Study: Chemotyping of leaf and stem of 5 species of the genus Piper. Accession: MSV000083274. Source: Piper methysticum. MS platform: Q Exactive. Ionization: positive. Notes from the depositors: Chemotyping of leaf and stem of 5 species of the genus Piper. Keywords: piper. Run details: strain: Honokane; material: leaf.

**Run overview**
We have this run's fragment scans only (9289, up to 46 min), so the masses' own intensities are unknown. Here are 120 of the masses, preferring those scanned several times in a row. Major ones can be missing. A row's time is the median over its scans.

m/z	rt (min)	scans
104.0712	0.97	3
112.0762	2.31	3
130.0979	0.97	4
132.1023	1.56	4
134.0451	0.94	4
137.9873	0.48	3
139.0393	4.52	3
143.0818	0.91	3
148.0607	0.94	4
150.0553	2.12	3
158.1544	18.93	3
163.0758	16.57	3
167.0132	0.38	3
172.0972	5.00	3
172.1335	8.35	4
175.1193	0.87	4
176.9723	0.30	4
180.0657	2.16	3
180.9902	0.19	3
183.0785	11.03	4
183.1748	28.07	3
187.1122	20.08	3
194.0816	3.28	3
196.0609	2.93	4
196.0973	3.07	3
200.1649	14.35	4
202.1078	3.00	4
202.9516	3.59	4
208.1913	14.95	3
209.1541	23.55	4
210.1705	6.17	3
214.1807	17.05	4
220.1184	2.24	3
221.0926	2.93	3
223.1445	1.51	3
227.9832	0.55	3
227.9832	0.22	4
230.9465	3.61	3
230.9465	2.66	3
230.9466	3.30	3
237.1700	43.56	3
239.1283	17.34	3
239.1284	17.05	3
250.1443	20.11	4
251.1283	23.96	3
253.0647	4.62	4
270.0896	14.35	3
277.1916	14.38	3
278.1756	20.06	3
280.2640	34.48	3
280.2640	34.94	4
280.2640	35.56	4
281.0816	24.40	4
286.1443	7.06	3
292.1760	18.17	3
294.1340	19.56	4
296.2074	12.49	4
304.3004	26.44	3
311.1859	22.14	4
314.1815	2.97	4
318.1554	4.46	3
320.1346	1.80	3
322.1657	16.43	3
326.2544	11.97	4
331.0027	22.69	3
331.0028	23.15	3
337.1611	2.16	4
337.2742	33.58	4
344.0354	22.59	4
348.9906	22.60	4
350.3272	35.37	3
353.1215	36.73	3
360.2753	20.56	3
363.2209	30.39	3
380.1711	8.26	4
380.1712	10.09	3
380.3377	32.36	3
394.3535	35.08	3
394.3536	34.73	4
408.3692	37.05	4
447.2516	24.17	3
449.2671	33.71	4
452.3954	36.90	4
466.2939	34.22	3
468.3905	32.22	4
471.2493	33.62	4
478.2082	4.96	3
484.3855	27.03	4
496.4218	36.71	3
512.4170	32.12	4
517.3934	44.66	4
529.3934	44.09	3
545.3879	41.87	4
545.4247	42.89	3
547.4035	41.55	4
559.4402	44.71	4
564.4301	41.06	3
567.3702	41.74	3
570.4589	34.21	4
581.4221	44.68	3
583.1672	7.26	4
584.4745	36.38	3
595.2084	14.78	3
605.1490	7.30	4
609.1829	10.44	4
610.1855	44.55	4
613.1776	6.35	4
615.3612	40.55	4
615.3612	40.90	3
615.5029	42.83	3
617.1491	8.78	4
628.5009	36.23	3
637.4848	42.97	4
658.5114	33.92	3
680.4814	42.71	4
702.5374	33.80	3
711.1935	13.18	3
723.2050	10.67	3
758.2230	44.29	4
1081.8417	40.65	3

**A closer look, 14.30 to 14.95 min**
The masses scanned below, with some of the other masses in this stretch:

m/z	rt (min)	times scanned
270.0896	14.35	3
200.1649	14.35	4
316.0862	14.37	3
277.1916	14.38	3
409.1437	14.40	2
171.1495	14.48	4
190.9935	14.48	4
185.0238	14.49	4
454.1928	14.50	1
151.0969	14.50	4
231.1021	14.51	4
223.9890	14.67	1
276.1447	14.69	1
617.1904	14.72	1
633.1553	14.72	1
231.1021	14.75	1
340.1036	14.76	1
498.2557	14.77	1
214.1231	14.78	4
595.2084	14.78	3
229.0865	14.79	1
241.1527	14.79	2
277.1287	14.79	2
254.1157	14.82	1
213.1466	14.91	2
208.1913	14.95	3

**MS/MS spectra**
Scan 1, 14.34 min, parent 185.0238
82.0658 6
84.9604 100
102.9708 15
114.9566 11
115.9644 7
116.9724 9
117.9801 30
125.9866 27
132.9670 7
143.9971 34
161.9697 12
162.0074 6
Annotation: Likely inorganic or metal-containing ion.

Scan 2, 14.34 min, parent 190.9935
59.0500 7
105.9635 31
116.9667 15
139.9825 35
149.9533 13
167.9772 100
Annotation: Likely inorganic or metal-containing ion.

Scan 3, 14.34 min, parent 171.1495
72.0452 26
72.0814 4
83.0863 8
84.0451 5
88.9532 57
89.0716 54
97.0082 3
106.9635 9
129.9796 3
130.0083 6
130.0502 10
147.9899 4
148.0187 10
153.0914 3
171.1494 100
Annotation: The ion is C9H19N2O+.

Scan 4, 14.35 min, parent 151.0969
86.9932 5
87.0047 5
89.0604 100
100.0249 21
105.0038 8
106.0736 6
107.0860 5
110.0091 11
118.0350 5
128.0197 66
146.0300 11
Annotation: Likely Triethylene glycol, OCCOCCOCCO (C6H14O4, [M+H]+). Much of the strong signal is not assigned to this ion.

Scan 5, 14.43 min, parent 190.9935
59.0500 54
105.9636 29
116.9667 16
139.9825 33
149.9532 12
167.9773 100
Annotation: Likely inorganic or metal-containing ion.

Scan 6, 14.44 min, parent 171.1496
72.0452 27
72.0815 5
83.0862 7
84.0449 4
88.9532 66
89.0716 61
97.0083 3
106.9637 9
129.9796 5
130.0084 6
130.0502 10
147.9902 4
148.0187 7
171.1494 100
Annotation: The ion is C9H19N2O+.
Fragment ions: 171.1494 C9H19N2O+ precursor; 89.0716 C3H9N2O+; 84.0449 C4H6NO+; 83.0862 C6H11+; 72.0815 C4H10N+; 72.0452 C3H6NO+

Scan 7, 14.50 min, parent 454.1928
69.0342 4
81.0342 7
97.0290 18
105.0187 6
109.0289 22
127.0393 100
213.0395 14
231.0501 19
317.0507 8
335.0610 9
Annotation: Ion C18H32NO12+, likely [M+NH4]+ of C18H28O12; structure open.
Fragment ions: 231.0501 C9H11O7+; 213.0395 C9H9O6+; 127.0393 C6H7O3+; 109.0289 C6H5O2+; 105.0187 C3H5O4+; 97.0290 C5H5O2+; 81.0342 C5H5O+; 69.0342 C4H5O+

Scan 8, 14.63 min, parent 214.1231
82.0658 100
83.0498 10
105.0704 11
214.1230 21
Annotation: The ion is C14H16NO+.
Structure candidates for C14H17NO2 [M+H-H2O]+, most likely first: O=C(CCc1ccccc1)N1C=CC(O)CC1, p=0.17; none of these, p=0.83
Fragment ions: 214.1230 C14H16NO+ precursor; 105.0704 C8H9+; 83.0498 C5H7O+; 82.0658 C5H8N+

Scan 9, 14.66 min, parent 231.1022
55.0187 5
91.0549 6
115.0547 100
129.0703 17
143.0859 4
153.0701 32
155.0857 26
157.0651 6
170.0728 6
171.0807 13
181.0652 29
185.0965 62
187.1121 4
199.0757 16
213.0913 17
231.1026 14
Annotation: C14H14O3, seen as [M+H]+. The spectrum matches Kawain, COC1=CC(=O)OC(C=Cc2ccccc2)C1 (MSI level 2). No standard was run, so an isomer is possible.
Fragment ions: 231.1026 C14H15O3+ precursor; 213.0913 C14H13O2+; 199.0757 C13H11O2+; 187.1121 C13H15O+; 185.0965 C13H13O+; 181.0652 C13H9O+; 171.0807 C12H11O+; 157.0651 C11H9O+; 155.0857 C12H11+; 153.0701 C12H9+; 143.0859 C11H11+; 129.0703 C10H9+; 115.0547 C9H7+; 91.0549 C7H7+ benzyl/tropylium; 55.0187 C3H3O+

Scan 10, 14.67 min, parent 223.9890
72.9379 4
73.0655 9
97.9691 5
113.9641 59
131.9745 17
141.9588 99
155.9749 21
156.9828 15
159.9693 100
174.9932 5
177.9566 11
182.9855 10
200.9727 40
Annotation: Likely inorganic or metal-containing ion.

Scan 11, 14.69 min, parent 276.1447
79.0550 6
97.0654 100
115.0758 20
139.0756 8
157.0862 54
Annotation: Ion C12H22NO6+, likely [M+NH4]+ of C12H18O6; structure open. Likely class: Carboxylic acids and derivatives.
Fragment ions: 157.0862 C8H13O3+; 139.0756 C8H11O2+; 115.0758 C6H11O2+; 97.0654 C6H9O+; 79.0550 C6H7+

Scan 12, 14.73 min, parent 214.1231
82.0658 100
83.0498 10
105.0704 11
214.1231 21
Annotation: The ion is C14H16NO+.
Structure candidates for C14H17NO2 [M+H-H2O]+, most likely first: O=C(CCc1ccccc1)N1C=CC(O)CC1, p=0.17; none of these, p=0.83
Fragment ions: 214.1231 C14H16NO+ precursor; 105.0704 C8H9+; 83.0498 C5H7O+; 82.0658 C5H8N+

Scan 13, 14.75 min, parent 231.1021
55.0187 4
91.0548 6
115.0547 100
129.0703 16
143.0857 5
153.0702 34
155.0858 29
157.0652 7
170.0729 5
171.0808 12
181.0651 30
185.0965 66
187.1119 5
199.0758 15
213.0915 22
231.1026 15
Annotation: [M+H]+ of Kawain (C14H14O3); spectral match. COC1=CC(=O)OC(C=Cc2ccccc2)C1 Regioisomers cannot be ruled out by MS2.
Fragment ions: 231.1026 C14H15O3+ precursor; 213.0915 C14H13O2+; 199.0758 C13H11O2+; 187.1119 C13H15O+; 185.0965 C13H13O+; 181.0651 C13H9O+; 171.0808 C12H11O+; 157.0652 C11H9O+; 155.0858 C12H11+; 153.0702 C12H9+; 143.0857 C11H11+; 129.0703 C10H9+; 115.0547 C9H7+; 91.0548 C7H7+ benzyl/tropylium; 55.0187 C3H3O+

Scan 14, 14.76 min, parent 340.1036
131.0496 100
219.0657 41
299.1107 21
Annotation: Tentative composition C15H18NO8+.
Fragment ions: 219.0657 C12H11O4+; 131.0496 C9H7O+

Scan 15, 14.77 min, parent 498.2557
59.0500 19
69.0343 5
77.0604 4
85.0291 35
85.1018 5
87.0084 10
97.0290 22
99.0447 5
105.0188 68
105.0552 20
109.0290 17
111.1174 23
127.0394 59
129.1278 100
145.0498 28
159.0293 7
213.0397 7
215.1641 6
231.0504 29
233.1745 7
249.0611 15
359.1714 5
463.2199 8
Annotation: Ion C21H40NO12+, likely [M+NH4]+ of C21H36O12; structure open.
Fragment ions: 249.0611 C9H13O8+; 233.1745 C12H25O4+; 231.0504 C9H11O7+; 215.1641 C12H23O3+; 213.0397 C9H9O6+; 159.0293 C6H7O5+; 145.0498 C6H9O4+; 129.1278 C8H17O+; 127.0394 C6H7O3+; 111.1174 C8H15+; 109.0290 C6H5O2+; 105.0552 C4H9O3+; 105.0188 C3H5O4+; 99.0447 C5H7O2+; 97.0290 C5H5O2+; 87.0084 C3H3O3+; 85.1018 C6H13+; 85.0291 C4H5O2+; 77.0604 C3H9O2+; 69.0343 C4H5O+; 59.0500 C3H7O+

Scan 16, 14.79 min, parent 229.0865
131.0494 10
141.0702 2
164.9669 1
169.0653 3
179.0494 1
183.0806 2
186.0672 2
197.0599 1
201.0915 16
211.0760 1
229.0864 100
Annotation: Level 2: Desmethoxyyangonin | C14H12O3 | [M+H]+ | COc1cc(C=Cc2ccccc2)oc(=O)c1.
Fragment ions: 229.0864 C14H13O3+ precursor; 211.0760 C14H11O2+; 201.0915 C13H13O2+; 197.0599 C13H9O2+; 186.0672 C12H10O2+•; 183.0806 C13H11O+; 179.0494 C13H7O+; 169.0653 C12H9O+; 141.0702 C11H9+; 131.0494 C9H7O+

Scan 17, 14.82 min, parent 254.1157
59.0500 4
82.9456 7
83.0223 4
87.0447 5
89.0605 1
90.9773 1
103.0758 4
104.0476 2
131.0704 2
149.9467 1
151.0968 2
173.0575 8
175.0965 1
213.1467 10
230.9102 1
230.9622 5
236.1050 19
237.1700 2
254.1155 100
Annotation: Neutral losses: H2O to 236.1050. Fragments with one fitting formula: 151.0968 C6H15O4+, 131.0704 C6H11O3+, 103.0758 C5H11O2+, 87.0447 C4H7O2+. No formula scored well. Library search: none.

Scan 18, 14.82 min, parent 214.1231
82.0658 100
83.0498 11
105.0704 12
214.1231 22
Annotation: The ion is C14H16NO+.
Structure candidates for C14H17NO2 [M+H-H2O]+, most likely first: O=C(CCc1ccccc1)N1C=CC(O)CC1, p=0.17; none of these, p=0.83
Fragment ions: 214.1231 C14H16NO+ precursor; 105.0704 C8H9+; 83.0498 C5H7O+; 82.0658 C5H8N+

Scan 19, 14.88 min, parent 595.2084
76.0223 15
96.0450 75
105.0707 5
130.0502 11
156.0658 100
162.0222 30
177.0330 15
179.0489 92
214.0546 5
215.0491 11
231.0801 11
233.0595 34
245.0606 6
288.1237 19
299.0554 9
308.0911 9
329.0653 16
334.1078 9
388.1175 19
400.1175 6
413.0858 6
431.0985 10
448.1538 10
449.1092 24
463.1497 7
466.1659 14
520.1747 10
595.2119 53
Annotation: Level 4: C32H32F2N2O5S | [M+H]+.
Fragment ions: 595.2119 C32H33F2N2O5S+ precursor; 520.1747 C30H28F2NO3S+; 449.1092 C25H20FNO4S+•; 431.0985 C25H18FNO3S+•; 308.0911 C19H15FNS+; 299.0554 C14H13F2O3S+; 162.0222 C5H8NO3S+; 130.0502 C5H8NO3+; 76.0223 C2H6NS+

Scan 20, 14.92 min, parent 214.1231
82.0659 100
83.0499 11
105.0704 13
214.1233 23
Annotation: The ion is C14H16NO+.
Structure candidates for C14H17NO2 [M+H-H2O]+, most likely first: O=C(CCc1ccccc1)N1C=CC(O)CC1, p=0.17; none of these, p=0.83
Fragment ions: 214.1233 C14H16NO+ precursor; 105.0704 C8H9+; 83.0499 C5H7O+; 82.0659 C5H8N+

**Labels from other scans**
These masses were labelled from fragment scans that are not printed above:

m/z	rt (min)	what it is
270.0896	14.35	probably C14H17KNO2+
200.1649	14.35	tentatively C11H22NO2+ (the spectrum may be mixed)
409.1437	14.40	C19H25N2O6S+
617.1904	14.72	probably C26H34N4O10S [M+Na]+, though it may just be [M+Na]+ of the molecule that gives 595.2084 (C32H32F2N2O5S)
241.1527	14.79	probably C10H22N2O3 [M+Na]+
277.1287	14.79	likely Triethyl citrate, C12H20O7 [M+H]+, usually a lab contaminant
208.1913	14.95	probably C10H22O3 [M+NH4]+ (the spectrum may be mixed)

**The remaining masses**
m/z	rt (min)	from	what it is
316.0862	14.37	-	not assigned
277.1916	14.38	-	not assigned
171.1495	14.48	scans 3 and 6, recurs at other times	probably C9H19N2O+ (perhaps background, or a peak's tail)
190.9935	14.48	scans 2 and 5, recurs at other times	probably an inorganic or metal-containing ion (perhaps background, or a peak's tail)
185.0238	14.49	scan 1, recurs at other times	probably an inorganic or metal-containing ion (perhaps background, or a peak's tail)
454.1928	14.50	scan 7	probably C18H28O12 [M+NH4]+
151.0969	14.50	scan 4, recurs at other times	likely Triethylene glycol, C6H14O4 [M+H]+ (the spectrum may be mixed), usually a lab contaminant (perhaps background, or a peak's tail)
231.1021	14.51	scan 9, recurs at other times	putatively Kawain, C14H14O3 [M+H]+ (perhaps background, or a peak's tail)
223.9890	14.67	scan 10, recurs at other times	probably an inorganic or metal-containing ion (perhaps background, or a peak's tail)
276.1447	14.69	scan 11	probably C12H18O6 [M+NH4]+
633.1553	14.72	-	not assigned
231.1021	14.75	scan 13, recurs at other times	putatively Kawain, C14H14O3 [M+H]+ (perhaps background, or a peak's tail)
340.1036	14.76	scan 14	tentatively C15H18NO8+
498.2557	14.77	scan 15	probably C21H36O12 [M+NH4]+
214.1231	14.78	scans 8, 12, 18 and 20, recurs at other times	C14H16NO+ (perhaps background, or a peak's tail)
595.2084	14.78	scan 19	probably C32H32F2N2O5S [M+H]+
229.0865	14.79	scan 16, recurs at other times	putatively Desmethoxyyangonin, C14H12O3 [M+H]+ (perhaps background, or a peak's tail)
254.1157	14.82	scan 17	not assigned
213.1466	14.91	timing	probably [M+Na]+ of the molecule that gives 208.1913 (C10H22O3)

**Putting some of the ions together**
- At 14.95 min, 2 masses probably come from one molecule, C10H22O3: 208.1913 [M+NH4]+ and 213.1466 [M+Na]+.